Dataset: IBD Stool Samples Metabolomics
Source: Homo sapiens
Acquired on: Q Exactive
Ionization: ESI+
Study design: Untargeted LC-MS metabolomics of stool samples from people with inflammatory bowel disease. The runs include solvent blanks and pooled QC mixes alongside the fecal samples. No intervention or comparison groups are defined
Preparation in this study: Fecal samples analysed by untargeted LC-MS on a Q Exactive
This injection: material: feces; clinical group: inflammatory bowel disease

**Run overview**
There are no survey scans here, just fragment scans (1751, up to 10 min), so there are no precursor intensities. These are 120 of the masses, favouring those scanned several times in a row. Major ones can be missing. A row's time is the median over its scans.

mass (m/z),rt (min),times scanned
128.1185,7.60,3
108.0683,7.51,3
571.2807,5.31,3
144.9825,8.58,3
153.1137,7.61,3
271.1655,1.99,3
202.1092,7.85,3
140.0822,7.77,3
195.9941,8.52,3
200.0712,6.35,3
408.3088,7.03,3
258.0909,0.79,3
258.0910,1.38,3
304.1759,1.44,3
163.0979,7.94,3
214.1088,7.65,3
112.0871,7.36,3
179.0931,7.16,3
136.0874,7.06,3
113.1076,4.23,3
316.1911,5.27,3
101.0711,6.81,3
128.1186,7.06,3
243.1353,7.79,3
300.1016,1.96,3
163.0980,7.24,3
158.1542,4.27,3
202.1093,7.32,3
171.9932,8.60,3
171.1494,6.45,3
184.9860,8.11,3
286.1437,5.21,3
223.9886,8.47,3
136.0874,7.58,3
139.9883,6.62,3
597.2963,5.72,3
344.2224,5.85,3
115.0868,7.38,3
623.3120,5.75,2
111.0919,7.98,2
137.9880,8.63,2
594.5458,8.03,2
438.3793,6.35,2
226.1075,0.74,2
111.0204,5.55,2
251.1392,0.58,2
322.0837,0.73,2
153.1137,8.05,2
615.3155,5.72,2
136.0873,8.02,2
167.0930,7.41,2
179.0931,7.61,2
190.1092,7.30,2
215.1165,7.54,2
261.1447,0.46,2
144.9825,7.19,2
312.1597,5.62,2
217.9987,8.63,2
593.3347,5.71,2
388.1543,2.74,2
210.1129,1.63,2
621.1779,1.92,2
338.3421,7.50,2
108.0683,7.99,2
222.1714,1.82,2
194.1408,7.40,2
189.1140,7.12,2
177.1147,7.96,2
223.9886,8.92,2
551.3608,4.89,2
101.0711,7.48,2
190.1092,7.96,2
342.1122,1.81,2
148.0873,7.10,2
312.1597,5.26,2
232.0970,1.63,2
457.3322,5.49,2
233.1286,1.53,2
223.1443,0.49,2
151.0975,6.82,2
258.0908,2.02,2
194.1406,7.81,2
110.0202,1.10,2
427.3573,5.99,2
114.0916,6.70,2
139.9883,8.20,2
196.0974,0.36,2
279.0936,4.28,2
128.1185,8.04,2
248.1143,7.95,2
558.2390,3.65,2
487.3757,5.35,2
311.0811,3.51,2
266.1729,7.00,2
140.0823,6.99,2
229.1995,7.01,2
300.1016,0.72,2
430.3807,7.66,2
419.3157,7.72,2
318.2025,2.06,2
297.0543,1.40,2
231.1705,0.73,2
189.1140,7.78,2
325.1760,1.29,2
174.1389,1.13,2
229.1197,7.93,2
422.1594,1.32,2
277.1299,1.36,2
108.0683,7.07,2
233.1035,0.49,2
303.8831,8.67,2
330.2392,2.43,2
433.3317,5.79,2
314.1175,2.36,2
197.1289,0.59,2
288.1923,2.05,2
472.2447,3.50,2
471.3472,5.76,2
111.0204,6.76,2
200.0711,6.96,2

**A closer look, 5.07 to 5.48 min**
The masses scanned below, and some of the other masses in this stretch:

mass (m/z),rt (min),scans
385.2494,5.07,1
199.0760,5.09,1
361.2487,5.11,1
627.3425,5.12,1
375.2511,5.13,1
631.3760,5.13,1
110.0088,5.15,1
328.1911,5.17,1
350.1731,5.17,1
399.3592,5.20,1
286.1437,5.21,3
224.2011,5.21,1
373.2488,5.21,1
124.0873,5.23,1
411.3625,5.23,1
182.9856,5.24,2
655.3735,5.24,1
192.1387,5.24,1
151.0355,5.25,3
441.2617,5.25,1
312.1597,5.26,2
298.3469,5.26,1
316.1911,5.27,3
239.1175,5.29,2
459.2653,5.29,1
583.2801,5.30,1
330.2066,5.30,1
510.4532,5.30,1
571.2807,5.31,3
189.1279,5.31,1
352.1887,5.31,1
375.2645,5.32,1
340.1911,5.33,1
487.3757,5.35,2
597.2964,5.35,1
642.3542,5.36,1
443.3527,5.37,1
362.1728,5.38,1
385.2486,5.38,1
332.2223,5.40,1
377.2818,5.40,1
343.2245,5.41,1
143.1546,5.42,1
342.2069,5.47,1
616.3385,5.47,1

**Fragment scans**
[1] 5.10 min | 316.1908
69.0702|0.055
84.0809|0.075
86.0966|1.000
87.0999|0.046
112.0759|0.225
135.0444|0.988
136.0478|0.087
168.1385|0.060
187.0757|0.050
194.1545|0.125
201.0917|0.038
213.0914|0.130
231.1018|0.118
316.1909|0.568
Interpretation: Formula C19H25NO3, ion [M+H]+. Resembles piperettine (O=C(CCCCC=Cc1ccc2c(c1)OCO2)N1CCCCC1) but not peak for peak; possibly an isomer. Belongs to Organoheterocyclic compounds > Benzodioxoles.
Assigned peaks:
m/z 316.1909 C19H26NO3+ (precursor)
m/z 231.1018 C14H15O3+ loss of C5H11N
m/z 213.0914 C14H13O2+ loss of C5H13NO
m/z 194.1545 C12H20NO+ loss of C7H6O2
m/z 187.0757 C12H11O2+ loss of C7H15NO
m/z 135.0444 C8H7O2+ loss of C11H19NO
m/z 112.0759 C6H10NO+
m/z 86.0966 C5H12N+
m/z 84.0809 C5H10N+

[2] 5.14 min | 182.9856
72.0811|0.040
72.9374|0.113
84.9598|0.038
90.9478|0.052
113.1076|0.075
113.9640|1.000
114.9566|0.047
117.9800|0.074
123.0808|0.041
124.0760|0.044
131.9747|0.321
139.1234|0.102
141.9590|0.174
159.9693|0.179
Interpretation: Likely inorganic or metal-containing ion. Confidence 0.80.

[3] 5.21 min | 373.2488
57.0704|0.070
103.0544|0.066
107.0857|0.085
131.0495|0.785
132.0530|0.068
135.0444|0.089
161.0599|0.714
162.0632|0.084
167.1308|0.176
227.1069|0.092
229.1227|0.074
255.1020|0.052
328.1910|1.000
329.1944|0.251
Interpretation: Likely formula C22H32N2O3 ([M+H]+, ion C22H33N2O3+). Confidence 0.94. Class: Benzodioxoles.
Assigned peaks:
m/z 328.1910 C20H26NO3+ loss of C2H7N
m/z 229.1227 C15H17O2+ loss of C7H16N2O
m/z 227.1069 C15H15O2+ loss of C7H18N2O
m/z 161.0599 C10H9O2+
m/z 135.0444 C8H7O2+
m/z 131.0495 C9H7O+
m/z 107.0857 C8H11+
m/z 103.0544 C8H7+
m/z 57.0704 C4H9+

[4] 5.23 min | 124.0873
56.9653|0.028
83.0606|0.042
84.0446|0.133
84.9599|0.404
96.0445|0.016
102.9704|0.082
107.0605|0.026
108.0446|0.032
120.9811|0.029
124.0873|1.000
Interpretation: Ion formula probably C6H10N3+. The call may need more than this one scan.

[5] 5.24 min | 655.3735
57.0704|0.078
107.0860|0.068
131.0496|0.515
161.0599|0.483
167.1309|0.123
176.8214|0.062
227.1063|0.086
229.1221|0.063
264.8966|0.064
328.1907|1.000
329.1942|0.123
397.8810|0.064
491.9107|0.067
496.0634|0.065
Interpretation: The ion is C40H51N2O6+. Confidence 0.95. Class: Benzodioxoles.
Assigned peaks:
m/z 328.1907 C20H26NO3+
m/z 229.1221 C15H17O2+
m/z 227.1063 C15H15O2+
m/z 161.0599 C10H9O2+
m/z 131.0496 C9H7O+
m/z 107.0860 C8H11+
m/z 57.0704 C4H9+

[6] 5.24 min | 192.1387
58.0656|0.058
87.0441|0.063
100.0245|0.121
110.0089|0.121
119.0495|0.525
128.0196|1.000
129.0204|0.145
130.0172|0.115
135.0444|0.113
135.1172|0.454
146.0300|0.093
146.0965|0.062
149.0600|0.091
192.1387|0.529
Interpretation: Ion formula probably C12H18NO+. Some main peaks are unassigned, so the spectrum may be mixed.

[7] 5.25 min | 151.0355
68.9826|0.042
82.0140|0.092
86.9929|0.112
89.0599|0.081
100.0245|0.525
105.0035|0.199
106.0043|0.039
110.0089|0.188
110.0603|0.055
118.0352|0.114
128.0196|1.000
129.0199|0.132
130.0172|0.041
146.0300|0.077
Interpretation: Probably not a sample metabolite as such: magnesium adduct ion, MgC5H7N2O2+. Confidence 0.79.

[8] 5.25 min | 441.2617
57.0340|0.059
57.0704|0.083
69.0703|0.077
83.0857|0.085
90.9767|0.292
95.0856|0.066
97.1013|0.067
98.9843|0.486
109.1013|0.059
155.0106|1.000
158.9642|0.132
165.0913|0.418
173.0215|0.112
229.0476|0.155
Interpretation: Tentatively the lipid LPG O-14:1 (C20H41O8P, [M+H]+). Confidence 0.54.
Assigned peaks:
m/z 229.0476 C6H14O7P+
m/z 173.0215 C3H10O6P+
m/z 165.0913 C10H13O2+
m/z 155.0106 C3H8O5P+
m/z 109.1013 C8H13+
m/z 98.9843 H4O4P+
m/z 97.1013 C7H13+
m/z 95.0856 C7H11+
m/z 83.0857 C6H11+
m/z 69.0703 C5H9+
m/z 57.0704 C4H9+
m/z 57.0340 C3H5O+

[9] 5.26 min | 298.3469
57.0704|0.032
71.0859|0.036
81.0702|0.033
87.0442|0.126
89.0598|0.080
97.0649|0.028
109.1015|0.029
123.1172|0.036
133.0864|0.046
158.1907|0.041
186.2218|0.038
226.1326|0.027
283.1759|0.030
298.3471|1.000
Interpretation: Ion formula probably C20H44N+.

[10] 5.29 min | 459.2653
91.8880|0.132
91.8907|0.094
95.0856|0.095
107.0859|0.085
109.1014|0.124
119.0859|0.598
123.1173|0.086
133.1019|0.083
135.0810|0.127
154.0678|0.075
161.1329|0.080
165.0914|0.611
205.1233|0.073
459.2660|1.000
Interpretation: Small ions: 165.0914 C10H13O2+, 161.1329 C12H17+, 135.0810 C9H11O+, 133.1019 C10H13+, 123.1173 C9H15+, 119.0859 C9H11+, 109.1014 C8H13+, 107.0859 C8H11+, 95.0856 C7H11+. Tentative formulas, best first: C29H35N2O3+ 0.16.

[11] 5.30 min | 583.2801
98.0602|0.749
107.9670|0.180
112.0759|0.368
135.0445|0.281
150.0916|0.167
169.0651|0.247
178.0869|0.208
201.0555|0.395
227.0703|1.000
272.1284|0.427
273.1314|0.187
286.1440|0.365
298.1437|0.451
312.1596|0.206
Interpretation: Tentative formulas, best first: C27H43N4O8S+ 0.54; C35H39N2O6+ 0.13. The first would be C27H42N4O8S as [M+H]+. If C27H43N4O8S+: assigned product ions: 201.0555 C12H9O3+, 178.0869 C10H12NO2+, 150.0916 C9H12NO+, 135.0445 C8H7O2+, 112.0759 C6H10NO+, 98.0602 C5H8NO+.

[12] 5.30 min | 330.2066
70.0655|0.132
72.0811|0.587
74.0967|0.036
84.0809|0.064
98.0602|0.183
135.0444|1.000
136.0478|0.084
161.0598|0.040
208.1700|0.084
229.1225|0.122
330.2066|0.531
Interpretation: The ion is C20H28NO3+. Confidence 1.00. Class: Benzodioxoles.
Assigned peaks:
m/z 330.2066 C20H28NO3+ (precursor)
m/z 229.1225 C15H17O2+ loss of C5H11NO
m/z 208.1700 C13H22NO+ loss of C7H6O2
m/z 135.0444 C8H7O2+ loss of C12H21NO
m/z 98.0602 C5H8NO+
m/z 84.0809 C5H10N+
m/z 72.0811 C4H10N+
m/z 70.0655 C4H8N+

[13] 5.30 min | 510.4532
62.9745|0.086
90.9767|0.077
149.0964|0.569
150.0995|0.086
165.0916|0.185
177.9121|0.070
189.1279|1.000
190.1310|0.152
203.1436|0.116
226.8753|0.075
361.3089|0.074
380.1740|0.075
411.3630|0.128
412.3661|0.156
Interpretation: Small ions: 165.0916 C10H13O2+, 149.0964 C10H13O+. Tentative formulas, best first: C31H60NO4+ 0.28.

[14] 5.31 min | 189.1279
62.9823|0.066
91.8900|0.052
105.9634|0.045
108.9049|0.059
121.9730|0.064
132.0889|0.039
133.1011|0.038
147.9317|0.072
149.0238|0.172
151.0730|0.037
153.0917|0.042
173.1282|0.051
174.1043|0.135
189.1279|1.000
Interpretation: Ion formula probably C13H17O+. Possibly formed in the source.

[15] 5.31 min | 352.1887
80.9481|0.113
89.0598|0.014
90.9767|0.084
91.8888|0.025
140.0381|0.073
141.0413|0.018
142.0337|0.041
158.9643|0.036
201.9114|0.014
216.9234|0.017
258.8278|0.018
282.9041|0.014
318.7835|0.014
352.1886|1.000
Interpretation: The ion is C20H27NNaO3+. This ion alone may not settle the call.

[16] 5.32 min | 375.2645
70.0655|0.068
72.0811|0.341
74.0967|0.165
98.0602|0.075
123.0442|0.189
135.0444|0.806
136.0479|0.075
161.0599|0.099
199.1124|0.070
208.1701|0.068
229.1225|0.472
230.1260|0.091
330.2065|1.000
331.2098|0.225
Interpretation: The ion is C22H35N2O3+. Confidence 0.95. Class: Benzodioxoles.
Assigned peaks:
m/z 330.2065 C20H28NO3+ loss of C2H7N
m/z 229.1225 C15H17O2+ loss of C7H18N2O
m/z 208.1701 C13H22NO+ loss of C9H13NO2
m/z 199.1124 C14H15O+ loss of C8H20N2O2
m/z 161.0599 C10H9O2+
m/z 135.0444 C8H7O2+
m/z 123.0442 C7H7O2+
m/z 98.0602 C5H8NO+
m/z 74.0967 C4H12N+
m/z 72.0811 C4H10N+
m/z 70.0655 C4H8N+

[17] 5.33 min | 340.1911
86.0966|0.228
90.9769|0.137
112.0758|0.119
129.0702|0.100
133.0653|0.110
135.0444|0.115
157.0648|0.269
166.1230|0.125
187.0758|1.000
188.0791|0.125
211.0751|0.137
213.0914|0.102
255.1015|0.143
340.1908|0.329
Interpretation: The ion is C21H26NO3+. Confidence 0.97. Class: Benzodioxoles.
Assigned peaks:
m/z 340.1908 C21H26NO3+ (precursor)
m/z 255.1015 C16H15O3+ loss of C5H11N
m/z 213.0914 C14H13O2+ loss of C7H13NO
m/z 211.0751 C14H11O2+ loss of C7H15NO
m/z 187.0758 C12H11O2+ loss of C9H15NO
m/z 166.1230 C10H16NO+ loss of C11H10O2
m/z 157.0648 C11H9O+ loss of C10H17NO2
m/z 135.0444 C8H7O2+
m/z 133.0653 C9H9O+
m/z 129.0702 C10H9+
m/z 112.0758 C6H10NO+
m/z 86.0966 C5H12N+

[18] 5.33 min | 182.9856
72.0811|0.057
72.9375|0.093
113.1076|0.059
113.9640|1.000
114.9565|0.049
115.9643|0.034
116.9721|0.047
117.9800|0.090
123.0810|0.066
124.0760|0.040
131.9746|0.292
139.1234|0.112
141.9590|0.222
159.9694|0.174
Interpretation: Likely inorganic or metal-containing ion. Confidence 0.80.

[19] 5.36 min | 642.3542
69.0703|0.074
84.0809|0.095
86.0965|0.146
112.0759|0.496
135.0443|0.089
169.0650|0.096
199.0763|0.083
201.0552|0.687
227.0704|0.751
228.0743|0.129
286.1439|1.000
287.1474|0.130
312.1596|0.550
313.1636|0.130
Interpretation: Likely formula C38H47N3O6 ([M+H]+, ion C38H48N3O6+). Confidence 0.77. Class: Benzodioxoles.
Assigned peaks:
m/z 312.1596 C19H22NO3+
m/z 286.1439 C17H20NO3+
m/z 227.0704 C14H11O3+
m/z 201.0552 C12H9O3+
m/z 199.0763 C13H11O2+
m/z 169.0650 C12H9O+
m/z 135.0443 C8H7O2+
m/z 112.0759 C6H10NO+
m/z 86.0965 C5H12N+
m/z 84.0809 C5H10N+
m/z 69.0703 C5H9+

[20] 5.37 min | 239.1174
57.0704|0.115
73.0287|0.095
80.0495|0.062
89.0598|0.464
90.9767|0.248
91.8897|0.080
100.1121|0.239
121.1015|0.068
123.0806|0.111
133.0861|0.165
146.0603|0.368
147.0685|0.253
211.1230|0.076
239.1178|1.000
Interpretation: Ion formula probably C15H15N2O+. This scan alone may not settle the call.

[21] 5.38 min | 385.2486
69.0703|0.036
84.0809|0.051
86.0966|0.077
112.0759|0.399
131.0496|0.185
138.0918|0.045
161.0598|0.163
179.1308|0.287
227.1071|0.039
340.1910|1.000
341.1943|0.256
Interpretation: Likely formula C23H32N2O3 ([M+H]+, ion C23H33N2O3+). Confidence 0.95. Class: Benzodioxoles.
Assigned peaks:
m/z 340.1910 C21H26NO3+ loss of C2H7N
m/z 179.1308 C11H17NO+•
m/z 161.0598 C10H9O2+
m/z 138.0918 C8H12NO+
m/z 131.0496 C9H7O+
m/z 112.0759 C6H10NO+
m/z 86.0966 C5H12N+
m/z 84.0809 C5H10N+

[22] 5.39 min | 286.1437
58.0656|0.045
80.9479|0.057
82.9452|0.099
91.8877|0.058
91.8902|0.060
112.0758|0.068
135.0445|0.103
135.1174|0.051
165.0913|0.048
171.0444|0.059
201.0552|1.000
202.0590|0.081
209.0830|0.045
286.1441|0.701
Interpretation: The ion is C17H20NO3+. Confidence 1.00. Class: Benzodioxoles.
Assigned peaks:
m/z 286.1441 C17H20NO3+ (precursor)
m/z 201.0552 C12H9O3+ loss of C5H11N
m/z 171.0444 C11H7O2+ loss of C6H13NO
m/z 165.0913 C10H13O2+ loss of C7H7NO
m/z 135.1174 C10H15+ loss of C7H5NO3
m/z 135.0445 C8H7O2+ loss of C9H13NO
m/z 112.0758 C6H10NO+ loss of C11H10O2
m/z 58.0656 C3H8N+

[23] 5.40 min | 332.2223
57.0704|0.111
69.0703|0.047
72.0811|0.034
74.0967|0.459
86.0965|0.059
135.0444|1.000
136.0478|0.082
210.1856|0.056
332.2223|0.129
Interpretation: The ion is C20H30NO3+. Confidence 1.00. Class: Benzodioxoles.
Assigned peaks:
m/z 332.2223 C20H30NO3+ (precursor)
m/z 210.1856 C13H24NO+ loss of C7H6O2
m/z 135.0444 C8H7O2+ loss of C12H23NO
m/z 86.0965 C5H12N+
m/z 74.0967 C4H12N+
m/z 69.0703 C5H9+
m/z 57.0704 C4H9+

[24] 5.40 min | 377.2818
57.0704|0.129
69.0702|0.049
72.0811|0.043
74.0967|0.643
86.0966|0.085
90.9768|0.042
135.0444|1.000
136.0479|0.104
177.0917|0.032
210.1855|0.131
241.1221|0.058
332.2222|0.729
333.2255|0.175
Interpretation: Ion formula probably C22H37N2O3+. Confidence 0.51.
Assigned peaks:
m/z 332.2222 C20H30NO3+ loss of C2H7N
m/z 210.1855 C13H24NO+ loss of C9H13NO2
m/z 135.0444 C8H7O2+
m/z 86.0966 C5H12N+
m/z 74.0967 C4H12N+
m/z 72.0811 C4H10N+
m/z 69.0702 C5H9+
m/z 57.0704 C4H9+

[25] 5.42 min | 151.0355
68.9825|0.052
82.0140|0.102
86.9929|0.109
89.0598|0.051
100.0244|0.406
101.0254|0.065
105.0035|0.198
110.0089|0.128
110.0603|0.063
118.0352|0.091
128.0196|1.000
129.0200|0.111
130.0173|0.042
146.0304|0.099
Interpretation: Probably not a sample metabolite as such: magnesium adduct ion, MgC5H7N2O2+. Confidence 0.79.

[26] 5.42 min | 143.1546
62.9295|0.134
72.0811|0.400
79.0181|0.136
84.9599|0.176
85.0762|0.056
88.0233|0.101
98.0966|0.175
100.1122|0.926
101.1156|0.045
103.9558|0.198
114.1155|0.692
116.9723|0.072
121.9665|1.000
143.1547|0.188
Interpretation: Likely formula C8H18N2 ([M+H]+, ion C8H19N2+). Confidence 0.81.
Assigned peaks:
m/z 143.1547 C8H19N2+ (precursor)
m/z 100.1122 C6H14N+ loss of C2H5N
m/z 98.0966 C6H12N+ loss of C2H7N
m/z 85.0762 C4H9N2+ loss of C4H10
m/z 72.0811 C4H10N+ loss of C4H9N

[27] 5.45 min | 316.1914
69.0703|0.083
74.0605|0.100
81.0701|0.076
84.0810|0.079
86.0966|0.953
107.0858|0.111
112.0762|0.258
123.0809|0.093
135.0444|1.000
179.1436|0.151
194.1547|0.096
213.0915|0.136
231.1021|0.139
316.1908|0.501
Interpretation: [M+H]+ of C19H25NO3, probably piperettine, O=C(CCCCC=Cc1ccc2c(c1)OCO2)N1CCCCC1. Confidence 0.75. Class: Benzodioxoles.
Chance of each structure for C19H25NO3 [M+H]+:
piperettine, O=C(CCCCC=Cc1ccc2c(c1)OCO2)N1CCCCC1 (0.75)
not listed (0.25)
Assigned peaks:
m/z 316.1908 C19H26NO3+ (precursor)
m/z 231.1021 C14H15O3+ from *C(=O)CCCCC=Cc1ccc2c(c1)OCO2
m/z 213.0915 C14H13O2+ loss of C5H13NO
m/z 194.1547 C12H20NO+ from *C=CCCCCC(=O)N1CCCCC1
m/z 179.1436 C12H19O+ loss of C7H7NO2
m/z 135.0444 C8H7O2+ loss of C11H19NO
m/z 123.0809 C8H11O+ loss of C11H15NO2
m/z 112.0762 C6H10NO+ from *C(=O)N1CCCCC1
m/z 107.0858 C8H11+
m/z 86.0966 C5H12N+ from *N1CCCCC1
m/z 84.0810 C5H10N+ tetrahydropyridinium (piperidine type)
m/z 81.0701 C6H9+
m/z 74.0605 C3H8NO+
m/z 69.0703 C5H9+

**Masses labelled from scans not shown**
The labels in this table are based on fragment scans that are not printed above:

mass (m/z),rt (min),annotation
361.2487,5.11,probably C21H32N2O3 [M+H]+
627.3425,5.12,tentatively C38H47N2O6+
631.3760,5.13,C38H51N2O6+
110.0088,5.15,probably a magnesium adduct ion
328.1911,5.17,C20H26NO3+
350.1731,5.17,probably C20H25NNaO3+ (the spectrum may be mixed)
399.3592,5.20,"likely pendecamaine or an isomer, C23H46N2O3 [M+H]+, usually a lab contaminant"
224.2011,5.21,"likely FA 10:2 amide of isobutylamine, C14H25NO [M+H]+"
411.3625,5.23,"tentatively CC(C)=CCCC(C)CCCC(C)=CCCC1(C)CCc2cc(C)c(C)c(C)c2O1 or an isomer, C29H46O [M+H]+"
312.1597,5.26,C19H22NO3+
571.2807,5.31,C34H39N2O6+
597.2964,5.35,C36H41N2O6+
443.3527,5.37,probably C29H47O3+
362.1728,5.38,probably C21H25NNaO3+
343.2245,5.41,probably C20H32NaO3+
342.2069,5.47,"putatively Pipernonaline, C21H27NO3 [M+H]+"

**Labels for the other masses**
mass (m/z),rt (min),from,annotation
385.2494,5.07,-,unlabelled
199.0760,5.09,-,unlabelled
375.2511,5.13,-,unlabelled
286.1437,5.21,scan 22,C17H20NO3+
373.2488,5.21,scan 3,probably C22H32N2O3 [M+H]+
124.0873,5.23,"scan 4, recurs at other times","tentatively C6H10N3+ (perhaps background, or a peak's tail)"
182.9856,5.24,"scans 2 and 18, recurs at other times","probably an inorganic or metal-containing ion (perhaps background, or a peak's tail)"
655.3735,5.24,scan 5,C40H51N2O6+
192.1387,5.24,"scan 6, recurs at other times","tentatively C12H18NO+ (the spectrum may be mixed) (perhaps background, or a peak's tail)"
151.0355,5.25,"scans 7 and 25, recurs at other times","probably a magnesium adduct ion (perhaps background, or a peak's tail)"
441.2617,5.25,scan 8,"tentatively LPG O-14:1, C20H41O8P [M+H]+"
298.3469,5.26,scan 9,tentatively C20H44N+
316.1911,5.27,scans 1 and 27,"likely piperettine, C19H25NO3 [M+H]+"
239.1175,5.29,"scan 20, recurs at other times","tentatively C15H15N2O+ (perhaps background, or a peak's tail)"
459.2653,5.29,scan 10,unlabelled
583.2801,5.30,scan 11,unlabelled
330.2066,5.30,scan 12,C20H28NO3+
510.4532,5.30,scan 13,unlabelled
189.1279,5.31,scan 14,tentatively C13H17O+
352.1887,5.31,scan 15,probably C20H27NNaO3+
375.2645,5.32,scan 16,C22H35N2O3+
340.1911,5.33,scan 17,C21H26NO3+
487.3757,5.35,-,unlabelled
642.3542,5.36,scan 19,probably C38H47N3O6 [M+H]+
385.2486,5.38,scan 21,probably C23H32N2O3 [M+H]+
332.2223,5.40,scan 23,C20H30NO3+
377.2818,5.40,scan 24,tentatively C22H37N2O3+
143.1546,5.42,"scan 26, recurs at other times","probably C8H18N2 [M+H]+ (perhaps background, or a peak's tail)"
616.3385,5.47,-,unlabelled